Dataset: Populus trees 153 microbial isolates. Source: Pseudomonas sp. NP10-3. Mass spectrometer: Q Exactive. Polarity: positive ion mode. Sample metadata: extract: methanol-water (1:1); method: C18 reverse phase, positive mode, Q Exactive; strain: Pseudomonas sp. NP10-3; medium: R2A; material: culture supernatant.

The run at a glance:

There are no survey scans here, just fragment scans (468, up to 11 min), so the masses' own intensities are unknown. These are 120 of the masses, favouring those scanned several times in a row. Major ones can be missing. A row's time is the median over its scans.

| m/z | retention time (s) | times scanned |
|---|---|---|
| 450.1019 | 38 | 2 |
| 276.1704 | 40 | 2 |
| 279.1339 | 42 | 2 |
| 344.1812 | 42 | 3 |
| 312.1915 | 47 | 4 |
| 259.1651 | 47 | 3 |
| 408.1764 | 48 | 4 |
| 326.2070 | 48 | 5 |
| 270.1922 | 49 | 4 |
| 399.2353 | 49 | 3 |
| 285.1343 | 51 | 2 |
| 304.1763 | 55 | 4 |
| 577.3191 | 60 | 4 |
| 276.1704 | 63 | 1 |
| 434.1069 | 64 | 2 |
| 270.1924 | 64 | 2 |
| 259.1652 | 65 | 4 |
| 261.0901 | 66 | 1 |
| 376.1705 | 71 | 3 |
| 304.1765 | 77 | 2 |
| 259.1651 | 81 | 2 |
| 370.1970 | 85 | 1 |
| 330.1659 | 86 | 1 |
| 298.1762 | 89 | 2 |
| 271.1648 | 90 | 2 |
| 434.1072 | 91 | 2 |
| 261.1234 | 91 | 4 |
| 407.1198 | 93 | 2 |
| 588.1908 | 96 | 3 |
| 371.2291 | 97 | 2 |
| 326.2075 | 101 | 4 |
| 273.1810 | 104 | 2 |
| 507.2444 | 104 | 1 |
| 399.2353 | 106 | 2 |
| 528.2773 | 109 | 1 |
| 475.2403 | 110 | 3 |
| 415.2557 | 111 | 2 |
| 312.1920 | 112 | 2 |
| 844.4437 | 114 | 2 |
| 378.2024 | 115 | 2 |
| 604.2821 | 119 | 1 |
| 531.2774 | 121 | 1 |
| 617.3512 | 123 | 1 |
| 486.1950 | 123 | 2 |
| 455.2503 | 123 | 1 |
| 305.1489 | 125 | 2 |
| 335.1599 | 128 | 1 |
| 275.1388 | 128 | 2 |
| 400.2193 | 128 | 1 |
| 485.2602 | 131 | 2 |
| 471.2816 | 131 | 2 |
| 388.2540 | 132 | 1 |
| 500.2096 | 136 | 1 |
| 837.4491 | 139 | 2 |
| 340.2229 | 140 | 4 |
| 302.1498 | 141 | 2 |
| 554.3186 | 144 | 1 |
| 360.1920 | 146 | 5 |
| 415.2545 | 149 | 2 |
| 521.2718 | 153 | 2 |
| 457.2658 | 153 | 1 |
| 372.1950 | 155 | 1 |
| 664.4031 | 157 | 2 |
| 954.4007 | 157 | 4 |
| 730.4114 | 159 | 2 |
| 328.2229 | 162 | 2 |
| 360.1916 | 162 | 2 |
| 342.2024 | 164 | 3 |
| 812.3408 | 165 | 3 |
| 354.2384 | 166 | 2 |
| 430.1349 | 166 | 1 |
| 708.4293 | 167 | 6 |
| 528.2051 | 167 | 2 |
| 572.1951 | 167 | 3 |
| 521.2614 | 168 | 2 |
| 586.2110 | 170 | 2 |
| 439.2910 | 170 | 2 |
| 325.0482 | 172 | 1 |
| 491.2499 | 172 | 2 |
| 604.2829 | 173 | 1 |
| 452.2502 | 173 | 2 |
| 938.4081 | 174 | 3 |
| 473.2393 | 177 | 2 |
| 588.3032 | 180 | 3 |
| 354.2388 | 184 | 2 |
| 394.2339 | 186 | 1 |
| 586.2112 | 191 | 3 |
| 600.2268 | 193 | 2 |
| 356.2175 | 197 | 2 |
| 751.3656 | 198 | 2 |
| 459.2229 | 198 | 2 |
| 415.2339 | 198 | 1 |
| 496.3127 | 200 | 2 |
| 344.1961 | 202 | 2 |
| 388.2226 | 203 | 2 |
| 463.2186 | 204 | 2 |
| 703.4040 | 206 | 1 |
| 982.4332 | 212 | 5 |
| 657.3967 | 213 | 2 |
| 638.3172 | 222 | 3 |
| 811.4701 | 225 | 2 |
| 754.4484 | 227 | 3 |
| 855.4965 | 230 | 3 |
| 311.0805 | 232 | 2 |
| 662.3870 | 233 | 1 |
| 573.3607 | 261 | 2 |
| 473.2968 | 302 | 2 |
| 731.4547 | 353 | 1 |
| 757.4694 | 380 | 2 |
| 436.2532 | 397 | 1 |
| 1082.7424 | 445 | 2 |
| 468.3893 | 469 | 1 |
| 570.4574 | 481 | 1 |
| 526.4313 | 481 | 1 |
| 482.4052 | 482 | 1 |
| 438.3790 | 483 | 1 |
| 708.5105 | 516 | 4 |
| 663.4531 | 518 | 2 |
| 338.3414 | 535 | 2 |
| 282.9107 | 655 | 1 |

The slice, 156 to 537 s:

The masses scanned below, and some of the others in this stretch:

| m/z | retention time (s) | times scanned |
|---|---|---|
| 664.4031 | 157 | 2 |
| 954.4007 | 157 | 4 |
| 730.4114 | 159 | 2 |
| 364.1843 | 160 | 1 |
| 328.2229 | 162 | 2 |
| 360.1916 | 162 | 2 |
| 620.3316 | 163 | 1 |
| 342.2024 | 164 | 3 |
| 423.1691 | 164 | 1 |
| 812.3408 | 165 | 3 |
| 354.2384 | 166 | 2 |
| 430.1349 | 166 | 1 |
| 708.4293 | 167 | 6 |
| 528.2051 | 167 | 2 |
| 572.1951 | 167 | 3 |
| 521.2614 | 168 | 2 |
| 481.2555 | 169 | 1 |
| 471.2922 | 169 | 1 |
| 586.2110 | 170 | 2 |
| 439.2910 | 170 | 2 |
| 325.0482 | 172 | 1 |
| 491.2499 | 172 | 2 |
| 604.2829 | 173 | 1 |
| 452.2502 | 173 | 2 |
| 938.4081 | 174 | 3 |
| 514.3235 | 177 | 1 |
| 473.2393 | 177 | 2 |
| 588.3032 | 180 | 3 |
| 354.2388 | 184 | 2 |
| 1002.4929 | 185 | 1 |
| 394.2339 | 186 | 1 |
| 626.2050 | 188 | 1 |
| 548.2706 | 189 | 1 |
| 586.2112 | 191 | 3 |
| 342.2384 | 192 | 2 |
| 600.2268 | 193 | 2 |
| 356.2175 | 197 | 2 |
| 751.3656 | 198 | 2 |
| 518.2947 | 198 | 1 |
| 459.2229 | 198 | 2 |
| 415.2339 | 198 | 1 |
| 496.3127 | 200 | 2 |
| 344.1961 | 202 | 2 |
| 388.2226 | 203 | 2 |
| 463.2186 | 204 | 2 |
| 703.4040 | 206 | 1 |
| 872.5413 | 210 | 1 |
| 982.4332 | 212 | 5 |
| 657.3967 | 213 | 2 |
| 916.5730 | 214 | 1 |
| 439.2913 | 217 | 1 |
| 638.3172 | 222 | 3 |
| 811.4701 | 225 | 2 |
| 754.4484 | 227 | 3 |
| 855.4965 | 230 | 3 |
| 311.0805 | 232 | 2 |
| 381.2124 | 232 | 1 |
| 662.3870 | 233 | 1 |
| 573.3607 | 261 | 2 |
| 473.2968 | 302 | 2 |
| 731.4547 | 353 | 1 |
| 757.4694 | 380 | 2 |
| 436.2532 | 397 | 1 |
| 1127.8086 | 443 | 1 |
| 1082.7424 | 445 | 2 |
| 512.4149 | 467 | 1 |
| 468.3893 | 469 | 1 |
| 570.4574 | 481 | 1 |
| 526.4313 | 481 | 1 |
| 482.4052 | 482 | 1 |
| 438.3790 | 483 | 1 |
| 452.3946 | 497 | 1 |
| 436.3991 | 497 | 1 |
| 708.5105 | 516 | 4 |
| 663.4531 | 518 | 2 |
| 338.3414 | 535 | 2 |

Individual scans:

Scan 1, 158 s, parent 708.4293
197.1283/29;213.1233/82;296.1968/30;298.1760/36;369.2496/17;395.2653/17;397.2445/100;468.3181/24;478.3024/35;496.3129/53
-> Likely CC(C)C(NC(=O)C(NC(=O)C1CCCN1C(=O)C(N)C(C)O)C(C)C)C(=O)NC(C(=O)N1CCCC1C(=O)N1CCCC1C(=O)O)C(C)C or a close isomer (C34H57N7O9, [M+H]+). (p = 0.80). Likely class: Polypeptides.
Peaks: m/z 197.1283 C10H17N2O2+; m/z 213.1233 C10H17N2O3+; m/z 296.1968 C15H26N3O3+; m/z 298.1760 C14H24N3O4+; m/z 496.3129 C24H42N5O6+

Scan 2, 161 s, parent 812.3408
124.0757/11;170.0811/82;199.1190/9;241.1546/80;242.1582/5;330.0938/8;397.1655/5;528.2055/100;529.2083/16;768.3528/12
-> Neutral losses: CO2 to 768.3528. Low-mass fragments fit 170.0811 C8H12NO3+, 124.0757 C7H10NO+.

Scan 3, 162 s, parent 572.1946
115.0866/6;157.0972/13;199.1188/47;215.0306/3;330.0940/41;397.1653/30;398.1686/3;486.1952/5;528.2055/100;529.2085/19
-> Ion C22H34N7O7S2+, likely [M+H]+ of C22H33N7O7S2; structure open. (p = 0.79). Likely class: Carboxylic acids and derivatives.
Peaks: m/z 115.0866 C5H11N2O+; m/z 157.0972 C7H13N2O2+; m/z 199.1188 C8H15N4O2+; m/z 397.1653 C16H25N6O4S+ (C6H9NO3S lost); m/z 486.1952 C19H32N7O4S2+ (C3H2O3 lost); m/z 528.2055 C21H34N7O5S2+ (CO2 lost)

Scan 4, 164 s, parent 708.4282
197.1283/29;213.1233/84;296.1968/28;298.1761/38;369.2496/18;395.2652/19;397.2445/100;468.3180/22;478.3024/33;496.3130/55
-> Likely CC(C)C(NC(=O)C(NC(=O)C1CCCN1C(=O)C(N)C(C)O)C(C)C)C(=O)NC(C(=O)N1CCCC1C(=O)N1CCCC1C(=O)O)C(C)C or a close isomer (C34H57N7O9, [M+H]+). (p = 0.80). Likely class: Polypeptides.
Peaks: m/z 197.1283 C10H17N2O2+; m/z 213.1233 C10H17N2O3+; m/z 296.1968 C15H26N3O3+; m/z 298.1761 C14H24N3O4+; m/z 496.3130 C24H42N5O6+

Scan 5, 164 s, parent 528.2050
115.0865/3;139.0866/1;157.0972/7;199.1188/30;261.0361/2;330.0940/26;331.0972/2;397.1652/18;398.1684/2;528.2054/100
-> Tentatively Pseudotetratide A, CSCCC(NC(=O)c1csc(C2CCCN2C(=O)C(CCCNC(=N)N)NC(C)=O)n1)C(=O)O or a related isomer (C21H33N7O5S2, [M+H]+). (p = 0.52). Likely class: Carboxylic acids and derivatives.
Possible structures for C21H33N7O5S2 [M+H]+ (probability): 37% Pseudotetratide A, CSCCC(NC(=O)c1csc(C2CCCN2C(=O)C(CCCNC(=N)N)NC(C)=O)n1)C(=O)O; 63% not listed
Peaks: m/z 115.0865 C5H11N2O+; m/z 139.0866 C7H11N2O+; m/z 157.0972 C7H13N2O2+; m/z 199.1188 C8H15N4O2+; m/z 330.0940 C13H20N3O3S2+ (C8H14N4O2 lost); m/z 397.1652 C16H25N6O4S+ (C5H9NOS lost); m/z 528.2054 precursor

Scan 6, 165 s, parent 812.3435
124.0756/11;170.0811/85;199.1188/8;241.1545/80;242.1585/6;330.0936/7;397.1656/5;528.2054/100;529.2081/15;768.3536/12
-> Neutral losses: CO2 to 768.3536. Low-mass fragments fit 170.0811 C8H12NO3+, 124.0756 C7H10NO+.

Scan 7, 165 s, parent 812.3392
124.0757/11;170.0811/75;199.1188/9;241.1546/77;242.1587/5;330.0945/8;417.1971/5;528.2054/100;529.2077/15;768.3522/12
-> Low-mass fragments fit 170.0811 C8H12NO3+, 124.0757 C7H10NO+.

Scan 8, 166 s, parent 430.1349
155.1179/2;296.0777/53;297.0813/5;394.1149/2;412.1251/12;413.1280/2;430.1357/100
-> Tentatively O=c1[nH]c(=O)c2nc(-c3c[nH]c4ccccc34)c(=O)n(CC(O)C(O)C(O)CO)c2[nH]1 (C19H19N5O7, [M+H]+). (p = 0.63).
Possible structures for C19H19N5O7 [M+H]+ (probability): 63% O=c1[nH]c(=O)c2nc(-c3c[nH]c4ccccc34)c(=O)n(CC(O)C(O)C(O)CO)c2[nH]1; 37% not listed
Peaks: m/z 412.1251 C19H18N5O6+ (H2O lost); m/z 430.1357 precursor

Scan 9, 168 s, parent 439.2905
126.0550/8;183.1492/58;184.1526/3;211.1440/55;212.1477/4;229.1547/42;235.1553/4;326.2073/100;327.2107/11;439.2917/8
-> Ion C22H39N4O5+, likely [M+H]+ of C22H38N4O5; structure open. (p = 1.00).
Possible structures for C22H38N4O5 [M+H]+ (probability): 9% CC(C)CC(N)C(=O)N1CCCC1C(=O)N1CCCC1C(=O)NC(CC(C)C)C(=O)O; 7% CCC(C)C(N)C(=O)N1CCCC1C(=O)N1CCCC1C(=O)NC(CC(C)C)C(=O)O (in silico); 4% CCC(C)C(NC(=O)C1CCCN1C(=O)C1CCCN1C(=O)C(N)CC(C)C)C(=O)O (in silico); 4% CCC(C)C(N)C(=O)N1CCCC1C(=O)N1CCCC1C(=O)NC(C(=O)O)C(C)CC (in silico); 76% not listed
Peaks: m/z 126.0550 C6H8NO2+; m/z 183.1492 C10H19N2O+; m/z 211.1440 C11H19N2O2+; m/z 229.1547 C11H21N2O3+; m/z 235.1553 C12H19N4O+; m/z 326.2073 C16H28N3O4+ (C6H11NO lost); m/z 439.2917 precursor

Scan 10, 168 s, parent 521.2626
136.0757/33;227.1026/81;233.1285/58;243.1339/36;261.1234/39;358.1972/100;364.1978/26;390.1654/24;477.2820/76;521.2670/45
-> Ion C25H37N4O8+, likely [M+H]+ of C25H36N4O8; structure open. (p = 0.99).
Peaks: m/z 136.0757 C8H10NO+; m/z 227.1026 C10H15N2O4+; m/z 233.1285 C13H17N2O2+; m/z 243.1339 C11H19N2O4+; m/z 261.1234 C14H17N2O3+; m/z 358.1972 C16H28N3O6+ (C9H9NO2 lost); m/z 364.1978 C16H30NO8+ (C9H7N3 lost); m/z 390.1654 C19H24N3O6+ (C6H13NO2 lost); m/z 521.2670 precursor

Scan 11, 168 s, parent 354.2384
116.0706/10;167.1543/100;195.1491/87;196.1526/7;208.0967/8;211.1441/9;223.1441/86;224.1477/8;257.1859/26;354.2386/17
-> Ion C18H32N3O4+, likely [M+H]+ of C18H31N3O4; structure open. (p = 0.92).
Peaks: m/z 116.0706 C5H10NO2+; m/z 167.1543 C10H19N2+ (C8H13NO4 lost); m/z 195.1491 C11H19N2O+ (C7H13NO3 lost); m/z 208.0967 C11H14NO3+ (C7H18N2O lost); m/z 211.1441 C11H19N2O2+ (C7H13NO2 lost); m/z 223.1441 C12H19N2O2+ (C6H13NO2 lost); m/z 257.1859 C13H25N2O3+ (C5H7NO lost); m/z 354.2386 precursor

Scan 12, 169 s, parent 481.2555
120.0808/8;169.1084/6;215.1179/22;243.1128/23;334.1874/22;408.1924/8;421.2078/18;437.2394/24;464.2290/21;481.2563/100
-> Tentative composition C25H33N6O4+. (p = 0.76).
Peaks: m/z 120.0808 C8H10N+; m/z 169.1084 C7H13N4O+; m/z 215.1179 C13H15N2O+; m/z 243.1128 C14H15N2O2+; m/z 334.1874 C16H24N5O3+ (C9H9NO lost); m/z 408.1924 C23H26N3O4+ (C2H7N3 lost); m/z 464.2290 C25H30N5O4+ (NH3 lost); m/z 481.2563 precursor

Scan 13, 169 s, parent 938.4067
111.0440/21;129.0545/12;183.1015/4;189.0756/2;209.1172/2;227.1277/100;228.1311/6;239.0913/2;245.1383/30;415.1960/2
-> Low-mass fragments fit 129.0545 C6H9O3+, 111.0440 C6H7O2+.

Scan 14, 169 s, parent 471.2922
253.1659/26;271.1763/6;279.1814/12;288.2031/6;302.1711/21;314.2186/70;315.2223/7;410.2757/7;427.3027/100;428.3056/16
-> Neutral losses: CO2 to 427.3027.

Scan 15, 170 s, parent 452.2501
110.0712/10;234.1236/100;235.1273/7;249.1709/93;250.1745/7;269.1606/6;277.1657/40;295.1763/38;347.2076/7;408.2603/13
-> Tentative composition C21H34N5O6+. (p = 0.60).
Peaks: m/z 110.0712 C5H8N3+; m/z 234.1236 C12H16N3O2+; m/z 249.1709 C13H21N4O+; m/z 269.1606 C12H21N4O3+ (C9H13NO3 lost); m/z 295.1763 C14H23N4O3+ (C7H11NO3 lost); m/z 347.2076 C18H27N4O3+ (C3H7NO3 lost); m/z 408.2603 C20H34N5O4+ (CO2 lost)

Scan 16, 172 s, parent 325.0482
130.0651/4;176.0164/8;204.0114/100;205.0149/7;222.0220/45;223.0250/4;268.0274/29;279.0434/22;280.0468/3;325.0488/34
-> Ion C13H13N2O6S+, likely [M+H]+ of C13H12N2O6S; structure open. (p = 0.96). Likely class: Carboxylic acids and derivatives.
Peaks: m/z 176.0164 C9H6NOS+ (C4H7NO5 lost); m/z 204.0114 C10H6NO2S+ (C3H7NO4 lost); m/z 222.0220 C10H8NO3S+ (C3H5NO3 lost); m/z 268.0274 C11H10NO5S+ (C2H3NO lost); m/z 279.0434 C12H11N2O4S+ (CH2O2 lost); m/z 325.0488 precursor

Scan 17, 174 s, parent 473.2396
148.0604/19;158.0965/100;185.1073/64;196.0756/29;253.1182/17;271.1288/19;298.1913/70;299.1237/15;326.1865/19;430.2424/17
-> Ion C24H33N4O6+, likely [M+H]+ of C24H32N4O6; structure open. (p = 0.97).
Peaks: m/z 148.0604 C5H10NO4+; m/z 158.0965 C11H12N+; m/z 185.1073 C12H13N2+; m/z 196.0756 C13H10NO+; m/z 253.1182 C12H17N2O4+; m/z 271.1288 C12H19N2O5+; m/z 298.1913 C18H24N3O+ (C6H9NO5 lost); m/z 299.1237 C13H19N2O6+ (C11H14N2 lost); m/z 326.1865 C19H24N3O2+ (C5H9NO4 lost)

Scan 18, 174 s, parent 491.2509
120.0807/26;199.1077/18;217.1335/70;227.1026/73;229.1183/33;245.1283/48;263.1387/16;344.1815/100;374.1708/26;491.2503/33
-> Ion C24H35N4O7+, likely [M+H]+ of C24H34N4O7; structure open. (p = 0.97). Likely class: Polypeptides.
Possible structures for C24H34N4O7 [M+H]+ (probability): 23% CC(C)C(NC(=O)C(CCC(=O)O)NC(=O)C1CCCN1C(=O)C(N)Cc1ccccc1)C(=O)O (in silico); 77% not listed
Peaks: m/z 120.0807 C8H10N+; m/z 199.1077 C9H15N2O3+; m/z 217.1335 C13H17N2O+; m/z 227.1026 C10H15N2O4+; m/z 229.1183 C10H17N2O4+; m/z 245.1283 C14H17N2O2+; m/z 263.1387 C14H19N2O3+; m/z 344.1815 C15H26N3O6+ (C9H9NO lost); m/z 374.1708 C19H24N3O5+ (C5H11NO2 lost); m/z 491.2503 precursor

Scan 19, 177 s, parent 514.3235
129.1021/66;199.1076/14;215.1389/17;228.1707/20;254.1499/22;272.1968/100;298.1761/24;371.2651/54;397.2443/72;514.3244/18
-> Tentatively CC(C)C(NC(=O)NC(C(=O)NC1CCCCNC(=O)CC(O)C(C(C)C)NC1=O)C(C)C)C(=O)O or a related isomer (C24H43N5O7, [M+H]+). (p = 0.50).
Possible structures for C24H43N5O7 [M+H]+ (probability): 29% CC(C)C(NC(=O)NC(C(=O)NC1CCCCNC(=O)CC(O)C(C(C)C)NC1=O)C(C)C)C(=O)O; 71% not listed
Peaks: m/z 129.1021 C6H13N2O+; m/z 199.1076 C9H15N2O3+; m/z 215.1389 C10H19N2O3+; m/z 228.1707 C11H22N3O2+; m/z 254.1499 C12H20N3O3+; m/z 272.1968 C13H26N3O3+; m/z 298.1761 C14H24N3O4+; m/z 371.2651 C18H35N4O4+ (C6H9NO3 lost); m/z 397.2443 C19H33N4O5+ (C5H11NO2 lost); m/z 514.3244 precursor

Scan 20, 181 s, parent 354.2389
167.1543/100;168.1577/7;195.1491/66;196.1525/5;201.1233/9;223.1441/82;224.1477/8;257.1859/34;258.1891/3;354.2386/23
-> Ion C18H32N3O4+, likely [M+H]+ of C18H31N3O4; structure open. (p = 0.92). Likely class: Carboxylic acids and derivatives.
Peaks: m/z 167.1543 C10H19N2+ (C8H13NO4 lost); m/z 195.1491 C11H19N2O+ (C7H13NO3 lost); m/z 201.1233 C9H17N2O3+ (C9H15NO lost); m/z 223.1441 C12H19N2O2+ (C6H13NO2 lost); m/z 257.1859 C13H25N2O3+ (C5H7NO lost); m/z 354.2386 precursor

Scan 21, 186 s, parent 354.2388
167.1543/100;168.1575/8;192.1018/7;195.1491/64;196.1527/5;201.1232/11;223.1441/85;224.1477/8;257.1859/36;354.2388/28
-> Ion C18H32N3O4+, likely [M+H]+ of C18H31N3O4; structure open. (p = 0.92).
Peaks: m/z 167.1543 C10H19N2+ (C8H13NO4 lost); m/z 192.1018 C11H14NO2+ (C7H18N2O2 lost); m/z 195.1491 C11H19N2O+ (C7H13NO3 lost); m/z 201.1232 C9H17N2O3+ (C9H15NO lost); m/z 223.1441 C12H19N2O2+ (C6H13NO2 lost); m/z 257.1859 C13H25N2O3+ (C5H7NO lost); m/z 354.2388 precursor

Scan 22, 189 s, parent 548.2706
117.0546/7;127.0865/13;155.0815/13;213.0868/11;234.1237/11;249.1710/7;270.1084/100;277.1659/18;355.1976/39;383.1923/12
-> Ion C26H38N5O8+, likely [M+H]+ of C26H37N5O8; structure open. (p = 0.99).
Peaks: m/z 117.0546 C5H9O3+; m/z 127.0865 C6H11N2O+; m/z 155.0815 C7H11N2O2+; m/z 213.0868 C9H13N2O4+; m/z 234.1237 C12H16N3O2+; m/z 249.1710 C13H21N4O+; m/z 270.1084 C11H16N3O5+; m/z 355.1976 C16H27N4O5+ (C10H11NO3 lost); m/z 383.1923 C17H27N4O6+ (C9H11NO2 lost)

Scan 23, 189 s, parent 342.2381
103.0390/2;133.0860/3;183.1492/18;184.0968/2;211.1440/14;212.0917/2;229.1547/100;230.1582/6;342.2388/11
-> Tentative: diprotin A (C17H31N3O4, [M+H]+), CCC(C)C(N)C(=O)N1CCCC1C(=O)NC(C(=O)O)C(C)CC, or a close isomer.
Peaks: m/z 183.1492 C10H19N2O+ (C7H13NO3 lost); m/z 211.1440 C11H19N2O2+ (C6H13NO2 lost); m/z 229.1547 C11H21N2O3+ (C6H11NO lost); m/z 342.2388 precursor

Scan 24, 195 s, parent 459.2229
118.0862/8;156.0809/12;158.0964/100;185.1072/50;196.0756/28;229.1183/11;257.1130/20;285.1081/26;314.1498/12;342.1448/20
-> Ion C23H31N4O6+, likely [M+H]+ of C23H30N4O6; structure open. (p = 1.00).
Peaks: m/z 118.0862 C5H12NO2+; m/z 156.0809 C11H10N+; m/z 158.0964 C11H12N+; m/z 185.1072 C12H13N2+; m/z 196.0756 C13H10NO+; m/z 229.1183 C10H17N2O4+; m/z 257.1130 C11H17N2O5+; m/z 285.1081 C12H17N2O6+ (C11H14N2 lost); m/z 314.1498 C17H20N3O3+ (C6H11NO3 lost); m/z 342.1448 C18H20N3O4+ (C5H11NO2 lost)

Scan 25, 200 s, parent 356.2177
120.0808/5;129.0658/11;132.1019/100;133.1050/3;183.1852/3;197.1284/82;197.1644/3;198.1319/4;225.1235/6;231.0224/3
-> Ion C17H30N3O5+, likely [M+H]+ of C17H29N3O5; structure open. (p = 0.91).
Peaks: m/z 120.0808 C8H10N+; m/z 129.0658 C5H9N2O2+; m/z 132.1019 C6H14NO2+; m/z 197.1284 C10H17N2O2+ (C7H13NO3 lost); m/z 225.1235 C11H17N2O3+ (C6H13NO2 lost)

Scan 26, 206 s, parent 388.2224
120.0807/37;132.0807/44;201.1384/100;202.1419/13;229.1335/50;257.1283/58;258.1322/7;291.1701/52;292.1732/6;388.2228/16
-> Ion C21H30N3O4+, likely [M+H]+ of C21H29N3O4; structure open. (p = 0.87).
Peaks: m/z 120.0807 C8H10N+; m/z 132.0807 C9H10N+; m/z 201.1384 C13H17N2+ (C8H13NO4 lost); m/z 229.1335 C14H17N2O+ (C7H13NO3 lost); m/z 257.1283 C15H17N2O2+ (C6H13NO2 lost); m/z 291.1701 C16H23N2O3+ (C5H7NO lost); m/z 388.2228 precursor

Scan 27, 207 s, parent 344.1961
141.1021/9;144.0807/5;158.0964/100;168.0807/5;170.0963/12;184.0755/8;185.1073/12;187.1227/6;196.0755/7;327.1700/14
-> Ion C19H26N3O3+, likely [M+H]+ of C19H25N3O3; structure open. (p = 1.00).
Possible structures for C19H25N3O3 [M+H]+ (probability): 11% CCC(C)C(NC(=O)C1Cc2c([nH]c3ccccc23)C(C)N1)C(=O)O (in silico); 3% CC(C)CC(NC(=O)C1Cc2c([nH]c3ccccc23)C(C)N1)C(=O)O (in silico); 86% not listed
Peaks: m/z 141.1021 C7H13N2O+; m/z 144.0807 C10H10N+; m/z 158.0964 C11H12N+ (C8H14N2O3 lost); m/z 168.0807 C12H10N+ (C7H16N2O3 lost); m/z 170.0963 C12H12N+ (C7H14N2O3 lost); m/z 184.0755 C12H10NO+ (C7H16N2O2 lost); m/z 185.1073 C12H13N2+ (C7H13NO3 lost); m/z 187.1227 C12H15N2+ (C7H11NO3 lost); m/z 196.0755 C13H10NO+ (C6H16N2O2 lost); m/z 327.1700 C19H23N2O3+ (NH3 lost)

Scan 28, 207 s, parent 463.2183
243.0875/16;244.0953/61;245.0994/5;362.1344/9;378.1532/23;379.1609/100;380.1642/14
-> Candidate ion formulas, none certain: C22H31N4O7+ 0.21.

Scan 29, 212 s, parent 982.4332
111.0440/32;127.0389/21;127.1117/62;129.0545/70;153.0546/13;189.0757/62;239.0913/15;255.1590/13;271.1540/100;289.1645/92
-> Low-mass fragments fit 153.0546 C8H9O3+, 129.0545 C6H9O3+, 127.1117 C8H15O+, 127.0389 C6H7O3+, 111.0440 C6H7O2+.

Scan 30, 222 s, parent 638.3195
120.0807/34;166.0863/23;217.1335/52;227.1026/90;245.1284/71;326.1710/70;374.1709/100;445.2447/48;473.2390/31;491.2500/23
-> Ion C33H44N5O8+, likely [M+H]+ of C33H43N5O8; structure open. (p = 1.00).
Possible structures for C33H43N5O8 [M+H]+ (probability): 22% CC(C)C(NC(=O)C(CCC(=O)O)NC(=O)C1CCCN1C(=O)C(N)Cc1ccccc1)C(=O)NC(Cc1ccccc1)C(=O)O (in silico); 78% not listed
Peaks: m/z 120.0807 C8H10N+; m/z 166.0863 C9H12NO2+; m/z 217.1335 C13H17N2O+; m/z 227.1026 C10H15N2O4+; m/z 245.1284 C14H17N2O2+; m/z 326.1710 C15H24N3O5+; m/z 374.1709 C19H24N3O5+; m/z 445.2447 C23H33N4O5+ (C10H11NO3 lost); m/z 473.2390 C24H33N4O6+ (C9H11NO2 lost); m/z 491.2500 C24H35N4O7+ (C9H9NO lost)

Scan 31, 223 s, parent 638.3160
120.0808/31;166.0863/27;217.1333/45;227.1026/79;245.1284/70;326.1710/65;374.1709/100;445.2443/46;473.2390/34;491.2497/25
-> Ion C33H44N5O8+, likely [M+H]+ of C33H43N5O8; structure open. (p = 1.00).
Possible structures for C33H43N5O8 [M+H]+ (probability): 22% CC(C)C(NC(=O)C(CCC(=O)O)NC(=O)C1CCCN1C(=O)C(N)Cc1ccccc1)C(=O)NC(Cc1ccccc1)C(=O)O (in silico); 78% not listed
Peaks: m/z 120.0808 C8H10N+; m/z 166.0863 C9H12NO2+; m/z 217.1333 C13H17N2O+; m/z 227.1026 C10H15N2O4+; m/z 245.1284 C14H17N2O2+; m/z 326.1710 C15H24N3O5+; m/z 374.1709 C19H24N3O5+; m/z 445.2443 C23H33N4O5+ (C10H11NO3 lost); m/z 473.2390 C24H33N4O6+ (C9H11NO2 lost); m/z 491.2497 C24H35N4O7+ (C9H9NO lost)

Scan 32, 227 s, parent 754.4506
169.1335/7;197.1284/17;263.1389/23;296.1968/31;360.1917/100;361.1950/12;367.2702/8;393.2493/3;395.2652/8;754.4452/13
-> The ion is C39H60N7O8+. (p = 0.92).
Peaks: m/z 169.1335 C9H17N2O+; m/z 197.1284 C10H17N2O2+; m/z 263.1389 C14H19N2O3+; m/z 296.1968 C15H26N3O3+; m/z 360.1917 C19H26N3O4+; m/z 754.4452 precursor

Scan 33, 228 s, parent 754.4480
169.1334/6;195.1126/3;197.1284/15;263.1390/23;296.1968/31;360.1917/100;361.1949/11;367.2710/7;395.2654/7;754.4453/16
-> The ion is C39H60N7O8+. (p = 0.92).
Peaks: m/z 169.1334 C9H17N2O+; m/z 197.1284 C10H17N2O2+; m/z 263.1390 C14H19N2O3+; m/z 296.1968 C15H26N3O3+; m/z 360.1917 C19H26N3O4+; m/z 367.2710 C19H35N4O3+; m/z 754.4453 precursor

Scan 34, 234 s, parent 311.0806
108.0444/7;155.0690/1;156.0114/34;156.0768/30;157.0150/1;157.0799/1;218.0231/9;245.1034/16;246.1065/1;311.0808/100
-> [M+H]+, C12H14N4O4S, COc1cc(NS(=O)(=O)c2ccc(N)cc2)nc(OC)n1, Sulfadimethoxine [level 2] Regioisomers cannot be ruled out by MS2.
Peaks: m/z 108.0444 C6H6NO+; m/z 156.0114 C6H6NO2S+ (C6H9N3O2 lost); m/z 156.0768 C6H10N3O2+ (C6H5NO2S lost); m/z 218.0231 C6H8N3O4S+ (C6H7N lost); m/z 245.1034 C12H13N4O2+ (H2O2S lost); m/z 311.0808 precursor

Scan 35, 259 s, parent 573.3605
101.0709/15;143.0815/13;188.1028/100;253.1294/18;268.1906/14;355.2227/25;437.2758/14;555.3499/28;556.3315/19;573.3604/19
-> Ion C26H49N6O8+, likely [M+H]+ of C26H48N6O8; structure open. (p = 0.85). Likely class: Polypeptides.
Peaks: m/z 101.0709 C4H9N2O+; m/z 143.0815 C6H11N2O2+; m/z 188.1028 C7H14N3O3+; m/z 268.1906 C15H26NO3+; m/z 355.2227 C18H31N2O5+; m/z 437.2758 C22H37N4O5+ (C4H12N2O3 lost); m/z 555.3499 C26H47N6O7+ (H2O lost); m/z 573.3604 precursor

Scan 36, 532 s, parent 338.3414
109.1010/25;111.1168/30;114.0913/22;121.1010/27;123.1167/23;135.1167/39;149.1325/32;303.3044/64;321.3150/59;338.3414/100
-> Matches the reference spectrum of FA 22:1 amide: C22H43NO, ion [M+H]+.
Peaks: m/z 109.1010 C8H13+; m/z 111.1168 C8H15+; m/z 114.0913 C6H12NO+; m/z 121.1010 C9H13+; m/z 123.1167 C9H15+; m/z 135.1167 C10H15+; m/z 149.1325 C11H17+; m/z 303.3044 C22H39+ (H2O + NH3 lost); m/z 321.3150 C22H41O+ (NH3 lost); m/z 338.3414 precursor

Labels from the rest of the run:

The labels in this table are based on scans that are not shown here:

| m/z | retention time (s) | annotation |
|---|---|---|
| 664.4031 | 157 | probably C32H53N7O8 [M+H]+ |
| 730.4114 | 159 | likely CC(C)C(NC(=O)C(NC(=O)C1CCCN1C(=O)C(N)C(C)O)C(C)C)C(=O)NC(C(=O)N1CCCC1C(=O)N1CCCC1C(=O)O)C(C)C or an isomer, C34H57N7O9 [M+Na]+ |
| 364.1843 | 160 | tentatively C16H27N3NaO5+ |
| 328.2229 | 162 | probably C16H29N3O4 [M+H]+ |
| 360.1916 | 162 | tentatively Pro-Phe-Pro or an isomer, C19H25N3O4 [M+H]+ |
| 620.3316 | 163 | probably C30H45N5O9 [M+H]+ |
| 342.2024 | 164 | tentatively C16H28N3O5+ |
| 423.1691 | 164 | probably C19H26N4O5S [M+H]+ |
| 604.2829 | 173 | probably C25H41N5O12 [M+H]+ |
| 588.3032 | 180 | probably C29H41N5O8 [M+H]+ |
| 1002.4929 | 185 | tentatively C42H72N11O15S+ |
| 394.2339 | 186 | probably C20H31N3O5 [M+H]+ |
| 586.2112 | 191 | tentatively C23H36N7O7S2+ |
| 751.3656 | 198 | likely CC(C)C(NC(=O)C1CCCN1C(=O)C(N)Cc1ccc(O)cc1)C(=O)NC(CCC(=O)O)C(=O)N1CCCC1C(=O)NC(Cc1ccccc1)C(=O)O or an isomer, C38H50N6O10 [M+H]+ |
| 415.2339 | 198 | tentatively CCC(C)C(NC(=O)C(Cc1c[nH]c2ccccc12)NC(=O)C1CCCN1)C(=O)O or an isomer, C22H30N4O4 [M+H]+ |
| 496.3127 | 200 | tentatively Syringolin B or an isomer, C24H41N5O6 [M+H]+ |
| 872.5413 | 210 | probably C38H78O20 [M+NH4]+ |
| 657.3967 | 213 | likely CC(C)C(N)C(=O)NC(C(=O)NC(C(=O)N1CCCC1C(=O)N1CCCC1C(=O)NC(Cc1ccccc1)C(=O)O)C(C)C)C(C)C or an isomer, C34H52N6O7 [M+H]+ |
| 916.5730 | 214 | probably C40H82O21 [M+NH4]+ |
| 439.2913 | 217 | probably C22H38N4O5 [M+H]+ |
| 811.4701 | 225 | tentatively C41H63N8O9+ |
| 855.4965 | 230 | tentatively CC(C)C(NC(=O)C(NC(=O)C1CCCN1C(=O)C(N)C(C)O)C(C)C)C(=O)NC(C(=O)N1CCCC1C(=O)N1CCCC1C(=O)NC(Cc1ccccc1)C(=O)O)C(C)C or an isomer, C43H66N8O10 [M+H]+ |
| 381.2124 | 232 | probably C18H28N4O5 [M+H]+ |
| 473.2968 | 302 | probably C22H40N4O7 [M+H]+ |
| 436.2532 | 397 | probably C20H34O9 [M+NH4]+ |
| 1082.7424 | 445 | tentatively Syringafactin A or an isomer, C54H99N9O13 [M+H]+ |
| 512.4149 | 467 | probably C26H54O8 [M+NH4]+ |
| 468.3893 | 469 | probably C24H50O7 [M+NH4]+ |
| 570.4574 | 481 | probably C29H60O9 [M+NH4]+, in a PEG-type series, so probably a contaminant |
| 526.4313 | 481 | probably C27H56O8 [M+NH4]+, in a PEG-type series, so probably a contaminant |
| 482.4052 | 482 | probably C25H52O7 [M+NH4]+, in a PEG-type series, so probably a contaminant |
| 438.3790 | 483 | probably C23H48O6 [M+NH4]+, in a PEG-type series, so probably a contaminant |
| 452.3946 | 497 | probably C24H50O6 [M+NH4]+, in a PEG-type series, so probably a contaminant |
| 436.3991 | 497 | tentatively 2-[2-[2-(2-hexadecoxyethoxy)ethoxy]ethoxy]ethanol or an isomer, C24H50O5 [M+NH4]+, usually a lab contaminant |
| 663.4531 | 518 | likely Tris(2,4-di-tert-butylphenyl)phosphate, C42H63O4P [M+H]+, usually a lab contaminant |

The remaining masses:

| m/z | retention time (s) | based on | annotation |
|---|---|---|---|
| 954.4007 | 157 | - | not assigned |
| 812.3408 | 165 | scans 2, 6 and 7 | not assigned |
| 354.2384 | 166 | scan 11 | probably C18H31N3O4 [M+H]+ |
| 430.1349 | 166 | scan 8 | tentatively O=c1[nH]c(=O)c2nc(-c3c[nH]c4ccccc34)c(=O)n(CC(O)C(O)C(O)CO)c2[nH]1, C19H19N5O7 [M+H]+ |
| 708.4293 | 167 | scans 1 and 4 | likely CC(C)C(NC(=O)C(NC(=O)C1CCCN1C(=O)C(N)C(C)O)C(C)C)C(=O)NC(C(=O)N1CCCC1C(=O)N1CCCC1C(=O)O)C(C)C or an isomer, C34H57N7O9 [M+H]+ |
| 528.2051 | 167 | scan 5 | tentatively Pseudotetratide A or an isomer, C21H33N7O5S2 [M+H]+ |
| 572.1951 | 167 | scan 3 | probably C22H33N7O7S2 [M+H]+ |
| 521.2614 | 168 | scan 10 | probably C25H36N4O8 [M+H]+ |
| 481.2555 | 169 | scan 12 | tentatively C25H33N6O4+ |
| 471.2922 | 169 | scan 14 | not assigned |
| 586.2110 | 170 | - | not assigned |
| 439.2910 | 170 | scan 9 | probably C22H38N4O5 [M+H]+ |
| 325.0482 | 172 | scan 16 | probably C13H12N2O6S [M+H]+ |
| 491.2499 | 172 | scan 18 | probably C24H34N4O7 [M+H]+ |
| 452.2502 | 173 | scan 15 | tentatively C21H34N5O6+ |
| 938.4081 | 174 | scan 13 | not assigned |
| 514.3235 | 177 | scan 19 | tentatively CC(C)C(NC(=O)NC(C(=O)NC1CCCCNC(=O)CC(O)C(C(C)C)NC1=O)C(C)C)C(=O)O or an isomer, C24H43N5O7 [M+H]+ |
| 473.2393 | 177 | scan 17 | probably C24H32N4O6 [M+H]+ |
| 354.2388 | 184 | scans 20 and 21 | probably C18H31N3O4 [M+H]+ |
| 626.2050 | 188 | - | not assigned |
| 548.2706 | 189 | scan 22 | probably C26H37N5O8 [M+H]+ |
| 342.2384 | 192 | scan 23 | tentatively diprotin A or an isomer, C17H31N3O4 [M+H]+ |
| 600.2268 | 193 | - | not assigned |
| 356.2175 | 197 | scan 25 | probably C17H29N3O5 [M+H]+ |
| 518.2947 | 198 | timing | probably [M+Na]+ of the molecule that gives 496.3127 (tentatively Syringolin B or an isomer) |
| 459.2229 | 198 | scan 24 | probably C23H30N4O6 [M+H]+ |
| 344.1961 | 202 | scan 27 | probably C19H25N3O3 [M+H]+ |
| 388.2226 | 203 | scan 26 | probably C21H29N3O4 [M+H]+ |
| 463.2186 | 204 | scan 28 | not assigned |
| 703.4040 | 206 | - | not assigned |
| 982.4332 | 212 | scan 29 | not assigned |
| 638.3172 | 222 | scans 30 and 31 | probably C33H43N5O8 [M+H]+ |
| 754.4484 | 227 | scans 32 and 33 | C39H60N7O8+ |
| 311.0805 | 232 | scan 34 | putatively Sulfadimethoxine, C12H14N4O4S [M+H]+, often an added standard |
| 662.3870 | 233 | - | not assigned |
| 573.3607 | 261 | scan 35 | probably C26H48N6O8 [M+H]+ |
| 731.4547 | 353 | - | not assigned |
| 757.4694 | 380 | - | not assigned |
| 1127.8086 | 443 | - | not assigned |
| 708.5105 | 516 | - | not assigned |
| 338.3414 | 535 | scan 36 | putatively FA 22:1 amide, C22H43NO [M+H]+, usually a lab contaminant |

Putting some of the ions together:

- At 200 s, 2 masses probably come from one molecule, tentatively Syringolin B or an isomer (C24H41N5O6): 496.3127 [M+H]+ and 518.2947 [M+Na]+.